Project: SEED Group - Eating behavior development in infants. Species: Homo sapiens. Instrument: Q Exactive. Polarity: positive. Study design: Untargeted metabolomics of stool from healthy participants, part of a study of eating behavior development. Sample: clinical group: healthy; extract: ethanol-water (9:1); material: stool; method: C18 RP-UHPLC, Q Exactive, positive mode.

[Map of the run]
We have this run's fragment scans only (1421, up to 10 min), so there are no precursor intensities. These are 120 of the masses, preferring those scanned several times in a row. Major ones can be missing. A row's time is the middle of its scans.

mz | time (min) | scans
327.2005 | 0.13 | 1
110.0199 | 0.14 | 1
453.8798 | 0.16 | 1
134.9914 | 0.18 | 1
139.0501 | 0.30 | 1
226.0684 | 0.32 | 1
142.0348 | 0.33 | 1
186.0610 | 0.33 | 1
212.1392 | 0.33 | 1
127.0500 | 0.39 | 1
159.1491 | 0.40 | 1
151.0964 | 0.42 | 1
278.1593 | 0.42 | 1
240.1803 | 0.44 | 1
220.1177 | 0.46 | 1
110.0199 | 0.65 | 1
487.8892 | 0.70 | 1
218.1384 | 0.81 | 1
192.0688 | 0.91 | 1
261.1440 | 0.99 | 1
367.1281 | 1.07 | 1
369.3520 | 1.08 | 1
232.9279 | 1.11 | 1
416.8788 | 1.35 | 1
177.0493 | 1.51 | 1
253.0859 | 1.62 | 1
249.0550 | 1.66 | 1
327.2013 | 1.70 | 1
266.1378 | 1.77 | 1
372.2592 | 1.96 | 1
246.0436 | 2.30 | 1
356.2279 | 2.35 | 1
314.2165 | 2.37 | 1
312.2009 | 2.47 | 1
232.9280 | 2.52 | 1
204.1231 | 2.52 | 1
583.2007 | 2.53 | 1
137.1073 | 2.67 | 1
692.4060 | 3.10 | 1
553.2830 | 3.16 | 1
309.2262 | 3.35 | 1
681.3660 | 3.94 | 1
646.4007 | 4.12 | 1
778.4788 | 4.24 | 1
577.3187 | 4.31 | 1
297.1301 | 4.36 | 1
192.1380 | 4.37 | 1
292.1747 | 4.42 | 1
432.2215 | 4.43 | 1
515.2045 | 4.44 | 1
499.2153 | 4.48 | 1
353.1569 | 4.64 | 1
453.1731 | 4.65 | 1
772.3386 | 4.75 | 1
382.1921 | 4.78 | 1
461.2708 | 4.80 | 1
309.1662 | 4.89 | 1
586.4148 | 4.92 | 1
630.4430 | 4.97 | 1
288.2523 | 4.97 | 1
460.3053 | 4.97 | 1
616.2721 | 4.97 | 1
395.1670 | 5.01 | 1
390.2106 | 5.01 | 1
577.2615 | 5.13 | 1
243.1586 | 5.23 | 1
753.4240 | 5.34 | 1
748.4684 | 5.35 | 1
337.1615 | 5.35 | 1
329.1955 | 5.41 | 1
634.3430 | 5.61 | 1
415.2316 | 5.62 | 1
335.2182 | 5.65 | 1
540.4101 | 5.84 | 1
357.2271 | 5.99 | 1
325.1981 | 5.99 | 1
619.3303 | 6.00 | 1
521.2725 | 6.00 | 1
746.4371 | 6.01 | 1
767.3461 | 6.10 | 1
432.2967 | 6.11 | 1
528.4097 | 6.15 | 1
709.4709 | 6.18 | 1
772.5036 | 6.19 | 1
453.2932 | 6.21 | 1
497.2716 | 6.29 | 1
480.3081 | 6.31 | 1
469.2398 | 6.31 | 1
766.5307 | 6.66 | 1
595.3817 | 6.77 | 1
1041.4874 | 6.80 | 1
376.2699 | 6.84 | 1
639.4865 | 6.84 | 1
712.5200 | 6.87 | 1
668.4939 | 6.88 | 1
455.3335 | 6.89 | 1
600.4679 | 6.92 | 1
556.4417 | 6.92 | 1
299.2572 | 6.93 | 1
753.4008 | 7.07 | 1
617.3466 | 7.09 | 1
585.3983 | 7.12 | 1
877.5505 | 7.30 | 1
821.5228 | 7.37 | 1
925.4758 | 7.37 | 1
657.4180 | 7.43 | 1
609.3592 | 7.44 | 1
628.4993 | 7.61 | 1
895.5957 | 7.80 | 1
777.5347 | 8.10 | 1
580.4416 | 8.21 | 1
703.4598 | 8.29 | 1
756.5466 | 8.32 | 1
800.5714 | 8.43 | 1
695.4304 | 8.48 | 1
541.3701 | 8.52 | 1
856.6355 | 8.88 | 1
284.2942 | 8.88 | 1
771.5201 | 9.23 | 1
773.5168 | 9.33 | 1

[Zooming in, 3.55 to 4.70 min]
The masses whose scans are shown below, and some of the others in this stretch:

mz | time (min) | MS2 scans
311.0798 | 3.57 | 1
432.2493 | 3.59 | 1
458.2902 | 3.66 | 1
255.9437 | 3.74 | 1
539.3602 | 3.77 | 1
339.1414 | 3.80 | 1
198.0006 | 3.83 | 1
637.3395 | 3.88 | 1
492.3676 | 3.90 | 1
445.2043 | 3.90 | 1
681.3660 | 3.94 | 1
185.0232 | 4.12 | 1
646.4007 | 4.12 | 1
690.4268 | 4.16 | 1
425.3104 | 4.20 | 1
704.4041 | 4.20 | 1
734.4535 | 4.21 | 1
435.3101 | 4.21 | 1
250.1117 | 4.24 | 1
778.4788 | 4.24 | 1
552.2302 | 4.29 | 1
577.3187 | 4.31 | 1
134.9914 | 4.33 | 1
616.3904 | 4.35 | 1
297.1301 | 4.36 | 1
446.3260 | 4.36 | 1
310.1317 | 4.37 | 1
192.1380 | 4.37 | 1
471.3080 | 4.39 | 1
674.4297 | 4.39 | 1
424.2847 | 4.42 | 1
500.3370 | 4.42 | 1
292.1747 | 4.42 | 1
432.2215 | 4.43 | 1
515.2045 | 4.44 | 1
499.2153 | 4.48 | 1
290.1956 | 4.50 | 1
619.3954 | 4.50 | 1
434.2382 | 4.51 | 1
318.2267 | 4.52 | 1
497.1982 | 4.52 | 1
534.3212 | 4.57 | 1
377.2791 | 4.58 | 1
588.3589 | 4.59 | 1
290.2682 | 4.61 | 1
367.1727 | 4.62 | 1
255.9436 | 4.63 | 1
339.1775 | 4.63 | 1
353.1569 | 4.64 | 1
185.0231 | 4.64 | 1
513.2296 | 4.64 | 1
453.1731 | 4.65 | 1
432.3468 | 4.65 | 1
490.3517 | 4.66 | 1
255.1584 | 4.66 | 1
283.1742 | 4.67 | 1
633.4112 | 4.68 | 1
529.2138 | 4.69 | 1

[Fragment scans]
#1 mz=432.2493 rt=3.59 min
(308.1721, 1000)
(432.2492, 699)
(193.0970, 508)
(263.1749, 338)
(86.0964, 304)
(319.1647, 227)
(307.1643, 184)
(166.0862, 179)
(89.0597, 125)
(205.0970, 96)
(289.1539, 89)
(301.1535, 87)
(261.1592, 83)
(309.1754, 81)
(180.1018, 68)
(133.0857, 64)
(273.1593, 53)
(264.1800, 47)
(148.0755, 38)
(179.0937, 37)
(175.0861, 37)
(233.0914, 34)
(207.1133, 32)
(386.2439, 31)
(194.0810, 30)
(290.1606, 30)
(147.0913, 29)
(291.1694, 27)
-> Ion C23H34N3O5+; neutral C23H33N3O5, RDBE 9; structure open.
Peak assignments:
  432.2492 C23H34N3O5+ (precursor)
  319.1647 C17H23N2O4+
  308.1721 C16H24N2O4+•
  307.1643 C16H23N2O4+
  301.1535 C17H21N2O3+
  289.1539 C16H21N2O3+
  273.1593 C16H21N2O2+
  263.1749 C15H23N2O2+
  261.1592 C15H21N2O2+
  205.0970 C11H13N2O2+
  193.0970 C10H13N2O2+
  180.1018 C10H14NO2+
  166.0862 C9H12NO2+
  86.0964 C5H12N+

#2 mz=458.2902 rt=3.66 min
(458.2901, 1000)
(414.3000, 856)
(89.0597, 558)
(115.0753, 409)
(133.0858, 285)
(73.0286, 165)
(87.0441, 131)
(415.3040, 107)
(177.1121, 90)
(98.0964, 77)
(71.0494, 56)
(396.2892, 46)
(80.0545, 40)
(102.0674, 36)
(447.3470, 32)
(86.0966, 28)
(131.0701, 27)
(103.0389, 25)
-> Ion formula probably C27H40NO5+. A better scan would help confirm this.
Peak assignments:
  458.2901 C27H40NO5+ (precursor)
  414.3000 C26H40NO3+ (CO2 lost)
  396.2892 C26H38NO2+ (CH2O3 lost)
  115.0753 C6H11O2+
  98.0964 C6H12N+
  87.0441 C4H7O2+
  73.0286 C3H5O2+
  71.0494 C4H7O+

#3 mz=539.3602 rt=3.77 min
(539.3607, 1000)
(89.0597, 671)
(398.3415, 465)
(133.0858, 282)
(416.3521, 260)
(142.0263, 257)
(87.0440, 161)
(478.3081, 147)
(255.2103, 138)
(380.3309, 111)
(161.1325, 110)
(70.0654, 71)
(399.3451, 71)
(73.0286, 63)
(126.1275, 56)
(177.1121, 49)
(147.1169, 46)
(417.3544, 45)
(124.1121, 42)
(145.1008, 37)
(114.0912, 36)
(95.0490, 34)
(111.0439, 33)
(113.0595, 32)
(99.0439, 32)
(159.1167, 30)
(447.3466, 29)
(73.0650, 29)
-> Neutral losses: C2H8NO4P to 398.3415. Fragments with one fitting formula: 161.1325 C12H17+, 147.1169 C11H15+, 145.1008 C11H13+, 126.1275 C8H16N+, 124.1121 C8H14N+, 114.0912 C6H12NO+, 95.0490 C6H7O+, 89.0597 C4H9O2+, 87.0440 C4H7O2+, 73.0286 C3H5O2+, 70.0654 C4H8N+. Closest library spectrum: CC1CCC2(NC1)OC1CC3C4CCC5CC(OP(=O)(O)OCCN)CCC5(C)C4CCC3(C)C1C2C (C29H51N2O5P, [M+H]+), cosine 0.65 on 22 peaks; too weak to name it. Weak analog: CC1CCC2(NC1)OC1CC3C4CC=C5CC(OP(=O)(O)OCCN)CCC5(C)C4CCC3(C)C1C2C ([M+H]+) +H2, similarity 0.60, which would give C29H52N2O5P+.

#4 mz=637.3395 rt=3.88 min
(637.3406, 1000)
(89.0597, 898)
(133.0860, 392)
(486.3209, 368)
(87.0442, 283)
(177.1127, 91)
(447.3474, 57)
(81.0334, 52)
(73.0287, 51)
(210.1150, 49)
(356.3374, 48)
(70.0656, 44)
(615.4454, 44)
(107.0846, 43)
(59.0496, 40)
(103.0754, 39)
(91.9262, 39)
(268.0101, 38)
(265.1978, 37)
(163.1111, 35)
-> Ion C28H54NaO14+, likely [M+Na]+ of C28H54O14; structure open. This ion alone may not settle the call.
Peak assignments:
  637.3406 C28H54NaO14+ (precursor)
  177.1127 C8H17O4+
  107.0846 C8H11+
  103.0754 C5H11O2+
  89.0597 C4H9O2+
  87.0442 C4H7O2+
  81.0334 C5H5O+
  73.0287 C3H5O2+
  59.0496 C3H7O+

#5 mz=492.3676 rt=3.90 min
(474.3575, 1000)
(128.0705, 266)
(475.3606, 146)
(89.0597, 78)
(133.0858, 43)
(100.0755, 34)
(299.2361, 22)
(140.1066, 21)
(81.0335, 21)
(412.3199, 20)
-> Ion C29H50NO5+, likely [M+H]+ of C29H49NO5; structure open.
Peak assignments:
  474.3575 C29H48NO4+ (H2O lost)
  128.0705 C6H10NO2+

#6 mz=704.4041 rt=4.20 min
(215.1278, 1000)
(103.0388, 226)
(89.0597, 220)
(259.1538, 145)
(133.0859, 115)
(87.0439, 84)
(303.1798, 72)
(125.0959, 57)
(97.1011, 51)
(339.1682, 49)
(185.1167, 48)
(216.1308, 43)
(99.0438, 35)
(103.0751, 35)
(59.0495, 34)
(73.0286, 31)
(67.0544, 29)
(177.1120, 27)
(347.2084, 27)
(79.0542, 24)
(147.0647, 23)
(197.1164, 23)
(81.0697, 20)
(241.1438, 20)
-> Ion C31H62NO16+, likely [M+NH4]+ of C31H58O16; structure open.
Peak assignments:
  303.1798 C15H27O6+
  259.1538 C13H23O5+
  215.1278 C11H19O4+
  185.1167 C10H17O3+
  125.0959 C8H13O+
  103.0388 C4H7O3+
  97.1011 C7H13+
  89.0597 C4H9O2+
  87.0439 C4H7O2+
Possible structures for C31H58O16 [M+NH4]+ (probability):
  O=C(O)CCCCCCCC(=O)OCCOCCOCCOCCOCCOCCOCCOCCOCCOCCOCC(=O)O (in silico) 22%
  none of these 78%

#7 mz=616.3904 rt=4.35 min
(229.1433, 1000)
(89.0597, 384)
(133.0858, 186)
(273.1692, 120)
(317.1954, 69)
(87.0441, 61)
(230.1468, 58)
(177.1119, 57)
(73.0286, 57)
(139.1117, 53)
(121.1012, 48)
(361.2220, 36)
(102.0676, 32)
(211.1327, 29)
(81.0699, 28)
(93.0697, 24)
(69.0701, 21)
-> Ion C28H58NO13+, likely [M+NH4]+ of C28H54O13; structure open.
Peak assignments:
  317.1954 C16H29O6+
  273.1692 C14H25O5+
  229.1433 C12H21O4+
  177.1119 C8H17O4+
  139.1117 C9H15O+
  121.1012 C9H13+
  89.0597 C4H9O2+
  87.0441 C4H7O2+
  73.0286 C3H5O2+
Possible structures for C28H54O13 [M+NH4]+ (probability):
  O=C(CCCCCCCCC(=O)OCCOCCOCCOCCOCCO)OCCOCCOCCOCCO (in silico) 9%
  O=C(O)CCCCCCCCC(=O)OCCOCCOCCOCCOCCOCCOCCOCCOCCO (in silico) 7%
  none of these 84%

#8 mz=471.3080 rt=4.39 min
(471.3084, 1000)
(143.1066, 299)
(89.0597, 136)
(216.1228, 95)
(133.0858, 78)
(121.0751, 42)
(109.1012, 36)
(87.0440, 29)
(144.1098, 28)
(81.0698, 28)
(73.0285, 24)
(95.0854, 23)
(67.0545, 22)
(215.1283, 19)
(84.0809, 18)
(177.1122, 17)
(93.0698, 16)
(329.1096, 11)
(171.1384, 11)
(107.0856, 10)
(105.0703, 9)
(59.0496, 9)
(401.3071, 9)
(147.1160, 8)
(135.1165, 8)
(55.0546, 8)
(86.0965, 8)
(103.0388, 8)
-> Ion formula C27H44NaO5+; adduct and structure open. This ion alone may not settle the call.
Peak assignments:
  471.3084 C27H44NaO5+ (precursor)
  215.1283 C11H19O4+
  143.1066 C8H15O2+
  109.1012 C8H13+
  95.0854 C7H11+
  93.0698 C7H9+
  87.0440 C4H7O2+
  81.0698 C6H9+
  73.0285 C3H5O2+
  67.0545 C5H7+

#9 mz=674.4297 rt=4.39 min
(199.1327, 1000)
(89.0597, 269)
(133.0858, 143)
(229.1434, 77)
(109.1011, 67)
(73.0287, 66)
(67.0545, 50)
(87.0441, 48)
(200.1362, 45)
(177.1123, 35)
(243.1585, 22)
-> Ion C31H64NO14+, likely [M+NH4]+ of C31H60O14; structure open.
Peak assignments:
  229.1434 C12H21O4+
  199.1327 C11H19O3+
  109.1011 C8H13+
  89.0597 C4H9O2+
  87.0441 C4H7O2+
  73.0287 C3H5O2+
  67.0545 C5H7+

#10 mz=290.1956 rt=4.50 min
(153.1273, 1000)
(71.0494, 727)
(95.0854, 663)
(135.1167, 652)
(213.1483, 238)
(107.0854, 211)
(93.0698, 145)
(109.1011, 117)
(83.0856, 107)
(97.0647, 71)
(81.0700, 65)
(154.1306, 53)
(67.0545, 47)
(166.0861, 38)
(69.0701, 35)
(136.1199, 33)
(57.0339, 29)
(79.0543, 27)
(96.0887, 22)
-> Ion C14H28NO5+, likely [M+NH4]+ of C14H24O5; structure open.
Peak assignments:
  213.1483 C12H21O3+ (C2H7NO2 lost)
  153.1273 C10H17O+
  135.1167 C10H15+
  109.1011 C8H13+
  107.0854 C8H11+
  97.0647 C6H9O+
  95.0854 C7H11+
  93.0698 C7H9+
  83.0856 C6H11+
  81.0700 C6H9+
  71.0494 C4H7O+
  67.0545 C5H7+

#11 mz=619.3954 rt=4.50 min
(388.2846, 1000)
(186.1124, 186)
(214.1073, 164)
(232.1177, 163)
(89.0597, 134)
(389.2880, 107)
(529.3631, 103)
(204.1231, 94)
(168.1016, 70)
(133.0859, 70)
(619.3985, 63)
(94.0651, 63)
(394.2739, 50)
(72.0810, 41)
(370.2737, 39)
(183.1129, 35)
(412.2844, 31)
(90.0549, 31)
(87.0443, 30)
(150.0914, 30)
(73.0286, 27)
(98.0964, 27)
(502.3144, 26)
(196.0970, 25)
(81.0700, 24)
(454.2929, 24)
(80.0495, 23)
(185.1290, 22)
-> Fragments with one fitting formula: 94.0651 C6H8N+, 89.0597 C4H9O2+. Candidate ion formulas, none certain: C34H55N2O8+, score 0.39.

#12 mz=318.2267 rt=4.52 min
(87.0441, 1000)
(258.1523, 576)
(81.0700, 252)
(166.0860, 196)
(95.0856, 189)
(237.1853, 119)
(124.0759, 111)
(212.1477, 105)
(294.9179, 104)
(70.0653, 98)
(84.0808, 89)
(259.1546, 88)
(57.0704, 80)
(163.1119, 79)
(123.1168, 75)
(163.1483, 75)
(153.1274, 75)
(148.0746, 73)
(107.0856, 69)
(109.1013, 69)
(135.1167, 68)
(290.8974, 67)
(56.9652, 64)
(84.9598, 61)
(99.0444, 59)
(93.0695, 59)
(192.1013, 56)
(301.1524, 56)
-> Ion C16H32NO5+, likely [M+NH4]+ of C16H28O5; structure open. A better scan would help confirm this.
Peak assignments:
  237.1853 C15H25O2+
  166.0860 C9H12NO2+
  163.1483 C12H19+
  163.1119 C11H15O+
  153.1274 C10H17O+
  135.1167 C10H15+
  123.1168 C9H15+
  109.1013 C8H13+
  107.0856 C8H11+
  99.0444 C5H7O2+
  95.0856 C7H11+
  93.0695 C7H9+
  87.0441 C4H7O2+
  81.0700 C6H9+
  57.0704 C4H9+

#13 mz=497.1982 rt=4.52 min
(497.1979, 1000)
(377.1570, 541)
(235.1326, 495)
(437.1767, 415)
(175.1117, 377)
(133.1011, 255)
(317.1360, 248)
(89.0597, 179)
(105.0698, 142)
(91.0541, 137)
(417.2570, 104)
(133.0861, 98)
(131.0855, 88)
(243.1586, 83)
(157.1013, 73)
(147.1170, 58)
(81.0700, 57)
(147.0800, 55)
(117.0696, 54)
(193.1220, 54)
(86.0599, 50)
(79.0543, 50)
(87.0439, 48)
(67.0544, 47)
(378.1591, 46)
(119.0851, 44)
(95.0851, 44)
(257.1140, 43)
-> Ion formula probably C22H34NaO11+.
Peak assignments:
  497.1979 C22H34NaO11+ (precursor)
  437.1767 C20H30NaO9+ (C2H4O2 lost)
  377.1570 C18H26NaO7+
  317.1360 C16H22NaO5+
  257.1140 C14H18NaO3+
  243.1586 C13H23O4+
  235.1326 C14H19O3+
  193.1220 C12H17O2+
  175.1117 C12H15O+
  157.1013 C12H13+
  147.1170 C11H15+
  147.0800 C10H11O+
  131.0855 C10H11+
  119.0851 C9H11+
  117.0696 C9H9+
  105.0698 C8H9+
  95.0851 C7H11+
  91.0541 C7H7+
  89.0597 C4H9O2+
  87.0439 C4H7O2+
  81.0700 C6H9+
  79.0543 C6H7+
  67.0544 C5H7+

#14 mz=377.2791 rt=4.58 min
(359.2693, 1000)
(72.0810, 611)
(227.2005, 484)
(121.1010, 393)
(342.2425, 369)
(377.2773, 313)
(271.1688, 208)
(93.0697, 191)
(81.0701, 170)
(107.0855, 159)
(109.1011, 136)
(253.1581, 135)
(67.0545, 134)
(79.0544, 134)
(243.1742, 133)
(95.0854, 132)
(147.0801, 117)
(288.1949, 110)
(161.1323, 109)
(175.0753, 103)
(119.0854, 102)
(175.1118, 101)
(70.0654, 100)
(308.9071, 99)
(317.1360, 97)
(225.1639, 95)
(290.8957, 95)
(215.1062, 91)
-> Ion C22H37N2O3+, likely [M+H]+ of C22H36N2O3; structure open.
Peak assignments:
  377.2773 C22H37N2O3+ (precursor)
  359.2693 C22H35N2O2+ (H2O lost)
  342.2425 C22H32NO2+ (H2O + NH3 lost)
  288.1949 C18H26NO2+ (C4H11NO lost)
  243.1742 C17H23O+
  227.2005 C14H27O2+
  175.1118 C12H15O+
  175.0753 C11H11O2+
  161.1323 C12H17+
  147.0801 C10H11O+
  121.1010 C9H13+
  119.0854 C9H11+
  109.1011 C8H13+
  107.0855 C8H11+
  95.0854 C7H11+
  93.0697 C7H9+
  81.0701 C6H9+
  79.0544 C6H7+
  72.0810 C4H10N+
  70.0654 C4H8N+
  67.0545 C5H7+

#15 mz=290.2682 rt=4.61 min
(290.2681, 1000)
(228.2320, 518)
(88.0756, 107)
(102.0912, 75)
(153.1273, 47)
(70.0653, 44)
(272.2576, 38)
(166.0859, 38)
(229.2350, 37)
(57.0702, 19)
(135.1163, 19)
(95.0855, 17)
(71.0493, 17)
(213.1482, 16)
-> Ion formula C16H36NO3+; adduct and structure open.
Peak assignments:
  290.2681 C16H36NO3+ (precursor)
  272.2576 C16H34NO2+ (H2O lost)
  228.2320 C14H30NO+ (C2H6O2 lost)
  153.1273 C10H17O+
  102.0912 C5H12NO+
  88.0756 C4H10NO+
  70.0653 C4H8N+

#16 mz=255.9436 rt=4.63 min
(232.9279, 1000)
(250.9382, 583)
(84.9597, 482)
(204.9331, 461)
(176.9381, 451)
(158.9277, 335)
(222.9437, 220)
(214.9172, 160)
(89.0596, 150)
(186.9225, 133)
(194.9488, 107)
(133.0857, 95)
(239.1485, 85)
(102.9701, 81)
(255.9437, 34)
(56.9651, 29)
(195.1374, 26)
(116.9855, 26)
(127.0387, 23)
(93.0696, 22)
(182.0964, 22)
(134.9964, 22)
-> Reads as inorganic or metal-containing ion.

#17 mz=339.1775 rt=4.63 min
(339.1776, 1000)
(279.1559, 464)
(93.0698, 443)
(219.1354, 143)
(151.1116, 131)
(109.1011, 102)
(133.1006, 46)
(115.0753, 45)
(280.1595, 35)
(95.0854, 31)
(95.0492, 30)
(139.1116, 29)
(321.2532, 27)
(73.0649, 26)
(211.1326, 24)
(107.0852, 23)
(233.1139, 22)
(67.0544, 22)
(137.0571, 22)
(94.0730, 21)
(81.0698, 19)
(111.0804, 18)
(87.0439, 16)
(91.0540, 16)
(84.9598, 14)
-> Ion C16H28NaO6+, likely [M+Na]+ of C16H28O6; structure open.
Peak assignments:
  339.1776 C16H28NaO6+ (precursor)
  279.1559 C14H24NaO4+ (C2H4O2 lost)
  233.1139 C12H18NaO3+
  219.1354 C12H20NaO2+
  211.1326 C12H19O3+
  151.1116 C10H15O+
  139.1116 C9H15O+
  137.0571 C6H10NaO2+
  115.0753 C6H11O2+
  109.1011 C8H13+
  107.0852 C8H11+
  95.0854 C7H11+
  95.0492 C6H7O+
  93.0698 C7H9+
  81.0698 C6H9+
  73.0649 C4H9O+
  67.0544 C5H7+

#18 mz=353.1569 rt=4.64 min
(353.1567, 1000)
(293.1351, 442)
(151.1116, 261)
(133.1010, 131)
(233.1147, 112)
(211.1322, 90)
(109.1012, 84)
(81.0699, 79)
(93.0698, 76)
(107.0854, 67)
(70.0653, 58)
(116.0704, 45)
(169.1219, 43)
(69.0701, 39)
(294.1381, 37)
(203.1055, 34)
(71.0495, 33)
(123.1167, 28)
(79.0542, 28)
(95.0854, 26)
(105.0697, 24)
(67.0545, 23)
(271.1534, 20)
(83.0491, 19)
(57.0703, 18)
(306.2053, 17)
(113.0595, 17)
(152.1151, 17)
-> Neutral losses: C2H4O2 to 293.1351. Fragments with one fitting formula: 169.1219 C10H17O2+, 151.1116 C10H15O+, 123.1167 C9H15+, 116.0704 C5H10NO2+, 109.1012 C8H13+, 107.0854 C8H11+, 105.0697 C8H9+, 95.0854 C7H11+, 93.0698 C7H9+, 81.0699 C6H9+, 79.0542 C6H7+, 71.0495 C4H7O+, 70.0653 C4H8N+, 69.0701 C5H9+, 67.0545 C5H7+.

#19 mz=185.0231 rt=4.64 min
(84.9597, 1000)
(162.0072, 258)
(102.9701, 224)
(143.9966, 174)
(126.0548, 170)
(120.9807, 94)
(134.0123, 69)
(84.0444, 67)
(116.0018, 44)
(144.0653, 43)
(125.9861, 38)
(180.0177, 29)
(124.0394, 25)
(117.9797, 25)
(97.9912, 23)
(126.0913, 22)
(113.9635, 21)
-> Reads as calcium adduct ion (CaC5H9N2O3+).

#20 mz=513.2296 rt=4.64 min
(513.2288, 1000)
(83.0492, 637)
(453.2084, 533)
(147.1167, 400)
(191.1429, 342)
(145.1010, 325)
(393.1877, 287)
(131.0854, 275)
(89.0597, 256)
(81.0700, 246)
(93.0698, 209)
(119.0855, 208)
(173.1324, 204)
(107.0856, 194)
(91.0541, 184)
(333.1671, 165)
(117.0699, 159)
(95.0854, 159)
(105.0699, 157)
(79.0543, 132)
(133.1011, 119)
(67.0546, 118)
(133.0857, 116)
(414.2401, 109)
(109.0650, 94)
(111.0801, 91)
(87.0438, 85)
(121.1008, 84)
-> Ion C23H38NaO11+, likely [M+Na]+ of C23H38O11; structure open. This ion alone may not settle the call.
Peak assignments:
  513.2288 C23H38NaO11+ (precursor)
  453.2084 C21H34NaO9+ (C2H4O2 lost)
  393.1877 C19H30NaO7+
  333.1671 C17H26NaO5+
  191.1429 C13H19O+
  173.1324 C13H17+
  147.1167 C11H15+
  145.1010 C11H13+
  131.0854 C10H11+
  121.1008 C9H13+
  119.0855 C9H11+
  117.0699 C9H9+
  111.0801 C7H11O+
  109.0650 C7H9O+
  107.0856 C8H11+
  105.0699 C8H9+
  95.0854 C7H11+
  93.0698 C7H9+
  91.0541 C7H7+
  89.0597 C4H9O2+
  87.0438 C4H7O2+
  83.0492 C5H7O+
  81.0700 C6H9+
  79.0543 C6H7+
  67.0546 C5H7+

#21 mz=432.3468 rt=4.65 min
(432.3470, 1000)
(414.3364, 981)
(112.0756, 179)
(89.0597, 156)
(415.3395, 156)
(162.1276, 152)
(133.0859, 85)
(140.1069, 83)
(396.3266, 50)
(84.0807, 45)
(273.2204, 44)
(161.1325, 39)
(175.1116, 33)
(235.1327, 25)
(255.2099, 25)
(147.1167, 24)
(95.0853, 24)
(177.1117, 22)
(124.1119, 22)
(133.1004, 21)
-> Tentatively CC1CNC2C(C)C3C(CC4C5CCC6CC(O)CCC6(C)C5CCC43C)OC2(O)C1 or a related isomer (C27H45NO3, [M+H]+). Likely class: Steroids and steroid derivatives.
Peak assignments:
  432.3470 C27H46NO3+ (precursor)
  414.3364 C27H44NO2+ (H2O lost)
  396.3266 C27H42NO+ (2 H2O lost)
  273.2204 C19H29O+
  162.1276 C11H16N+
  140.1069 C8H14NO+
  112.0756 C6H10NO+
  84.0807 C5H10N+
Possible structures for C27H45NO3 [M+H]+ (probability):
  CC1CNC2C(C)C3C(CC4C5CCC6CC(O)CCC6(C)C5CCC43C)OC2(O)C1 35%
  CC1CNC2(CC1O)OC1CC3C4CCC5CC(O)CCC5(C)C4CCC3(C)C1C2C 6%
  Peimine, CC1CCC2N(C1)CC1C3CC4C(CC(O)C5CC(O)CCC54C)C3CCC1C2(C)O 3%
  none of these 56%

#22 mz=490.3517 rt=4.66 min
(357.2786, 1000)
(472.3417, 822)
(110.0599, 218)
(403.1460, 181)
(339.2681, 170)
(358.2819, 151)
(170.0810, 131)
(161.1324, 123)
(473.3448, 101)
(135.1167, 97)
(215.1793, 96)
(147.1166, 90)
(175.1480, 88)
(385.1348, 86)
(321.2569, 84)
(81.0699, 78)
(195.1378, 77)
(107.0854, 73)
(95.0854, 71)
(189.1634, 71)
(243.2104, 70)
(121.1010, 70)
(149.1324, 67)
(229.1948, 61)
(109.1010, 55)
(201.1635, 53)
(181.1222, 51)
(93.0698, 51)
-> Ion formula C29H48NO5+; adduct and structure open.
Peak assignments:
  472.3417 C29H46NO4+ (H2O lost)
  357.2786 C24H37O2+
  339.2681 C24H35O+
  243.2104 C18H27+
  229.1948 C17H25+
  215.1793 C16H23+
  201.1635 C15H21+
  195.1378 C12H19O2+
  189.1634 C14H21+
  181.1222 C11H17O2+
  175.1480 C13H19+
  170.0810 C8H12NO3+
  161.1324 C12H17+
  149.1324 C11H17+
  147.1166 C11H15+
  135.1167 C10H15+
  121.1010 C9H13+
  110.0599 C6H8NO+
  109.1010 C8H13+
  107.0854 C8H11+
  95.0854 C7H11+
  93.0698 C7H9+
  81.0699 C6H9+

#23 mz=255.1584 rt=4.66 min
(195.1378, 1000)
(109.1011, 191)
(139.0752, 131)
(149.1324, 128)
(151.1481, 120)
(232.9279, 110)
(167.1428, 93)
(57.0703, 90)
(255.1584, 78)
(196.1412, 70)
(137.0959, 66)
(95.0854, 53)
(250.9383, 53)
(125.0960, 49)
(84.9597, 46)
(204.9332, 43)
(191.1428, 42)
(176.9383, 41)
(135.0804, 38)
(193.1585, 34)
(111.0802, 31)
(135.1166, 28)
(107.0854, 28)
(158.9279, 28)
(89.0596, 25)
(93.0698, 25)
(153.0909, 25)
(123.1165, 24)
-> Ion C14H23O4+, likely [M+H]+ of C14H22O4; structure open.
Peak assignments:
  255.1584 C14H23O4+ (precursor)
  195.1378 C12H19O2+ (C2H4O2 lost)
  191.1428 C13H19O+ (CH2O2 + H2O lost)
  167.1428 C11H19O+ (C3H4O3 lost)
  151.1481 C11H19+
  149.1324 C11H17+
  139.0752 C8H11O2+
  137.0959 C9H13O+
  125.0960 C8H13O+
  109.1011 C8H13+
  95.0854 C7H11+
  57.0703 C4H9+

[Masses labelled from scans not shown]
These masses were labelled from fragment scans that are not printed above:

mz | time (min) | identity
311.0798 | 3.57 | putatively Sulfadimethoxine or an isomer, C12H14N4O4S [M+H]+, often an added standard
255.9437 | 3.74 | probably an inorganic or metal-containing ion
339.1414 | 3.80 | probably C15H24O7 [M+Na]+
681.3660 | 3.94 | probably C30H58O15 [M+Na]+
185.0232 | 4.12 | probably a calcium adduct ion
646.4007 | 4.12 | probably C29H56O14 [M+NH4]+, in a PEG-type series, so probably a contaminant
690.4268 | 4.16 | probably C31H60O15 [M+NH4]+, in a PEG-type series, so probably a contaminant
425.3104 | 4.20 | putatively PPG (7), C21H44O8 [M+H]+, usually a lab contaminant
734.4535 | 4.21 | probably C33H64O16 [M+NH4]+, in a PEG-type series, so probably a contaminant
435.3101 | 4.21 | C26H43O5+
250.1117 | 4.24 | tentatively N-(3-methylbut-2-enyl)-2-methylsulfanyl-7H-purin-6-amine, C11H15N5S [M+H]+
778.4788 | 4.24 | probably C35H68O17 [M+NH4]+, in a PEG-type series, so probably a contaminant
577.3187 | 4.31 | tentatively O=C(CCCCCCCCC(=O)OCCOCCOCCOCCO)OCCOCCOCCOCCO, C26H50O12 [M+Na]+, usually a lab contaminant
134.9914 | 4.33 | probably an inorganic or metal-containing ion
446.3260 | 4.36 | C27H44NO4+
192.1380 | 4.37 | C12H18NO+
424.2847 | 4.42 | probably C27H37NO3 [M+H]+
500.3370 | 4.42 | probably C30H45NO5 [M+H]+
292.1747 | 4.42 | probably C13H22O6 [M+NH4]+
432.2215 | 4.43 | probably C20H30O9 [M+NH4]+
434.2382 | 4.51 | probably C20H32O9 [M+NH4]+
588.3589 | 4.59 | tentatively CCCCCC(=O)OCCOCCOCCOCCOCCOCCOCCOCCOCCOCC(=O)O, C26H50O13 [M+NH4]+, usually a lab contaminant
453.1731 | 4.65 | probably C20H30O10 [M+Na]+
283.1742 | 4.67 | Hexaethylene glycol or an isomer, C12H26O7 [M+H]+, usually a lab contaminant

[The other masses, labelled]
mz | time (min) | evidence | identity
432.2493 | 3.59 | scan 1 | C23H34N3O5+
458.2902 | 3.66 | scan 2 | tentatively C27H40NO5+
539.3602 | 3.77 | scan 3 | unknown
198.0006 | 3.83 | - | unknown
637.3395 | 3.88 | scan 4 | probably C28H54O14 [M+Na]+
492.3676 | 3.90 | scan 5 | probably C29H49NO5 [M+H]+
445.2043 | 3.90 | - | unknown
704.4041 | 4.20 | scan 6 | probably C31H58O16 [M+NH4]+
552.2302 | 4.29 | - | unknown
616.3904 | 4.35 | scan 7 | probably C28H54O13 [M+NH4]+, in a PEG-type series, so probably a contaminant
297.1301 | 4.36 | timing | probably [M+Na]+ of the molecule that gives 292.1747 (C13H22O6)
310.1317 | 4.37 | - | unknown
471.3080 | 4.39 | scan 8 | probably C27H44NaO5+
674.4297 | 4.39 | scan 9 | probably C31H60O14 [M+NH4]+
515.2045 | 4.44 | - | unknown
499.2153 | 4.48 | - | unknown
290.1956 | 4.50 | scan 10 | probably C14H24O5 [M+NH4]+
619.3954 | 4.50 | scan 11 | unknown
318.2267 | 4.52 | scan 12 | probably C16H28O5 [M+NH4]+
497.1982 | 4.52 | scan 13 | tentatively C22H34NaO11+
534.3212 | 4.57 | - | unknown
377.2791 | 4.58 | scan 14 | probably C22H36N2O3 [M+H]+
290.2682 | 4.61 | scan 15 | C16H36NO3+
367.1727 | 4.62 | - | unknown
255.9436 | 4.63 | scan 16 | probably an inorganic or metal-containing ion
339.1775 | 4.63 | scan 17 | probably C16H28O6 [M+Na]+
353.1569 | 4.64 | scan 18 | unknown
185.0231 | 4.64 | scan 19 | probably a calcium adduct ion
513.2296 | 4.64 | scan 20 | probably C23H38O11 [M+Na]+
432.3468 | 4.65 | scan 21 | tentatively CC1CNC2C(C)C3C(CC4C5CCC6CC(O)CCC6(C)C5CCC43C)OC2(O)C1 or an isomer, C27H45NO3 [M+H]+
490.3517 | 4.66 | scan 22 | C29H48NO5+
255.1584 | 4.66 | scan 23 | probably C14H22O4 [M+H]+
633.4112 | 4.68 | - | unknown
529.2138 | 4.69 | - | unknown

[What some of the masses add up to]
- At 4.42 min, 2 masses probably come from one molecule, C13H22O6: 292.1747 [M+NH4]+ and 297.1301 [M+Na]+.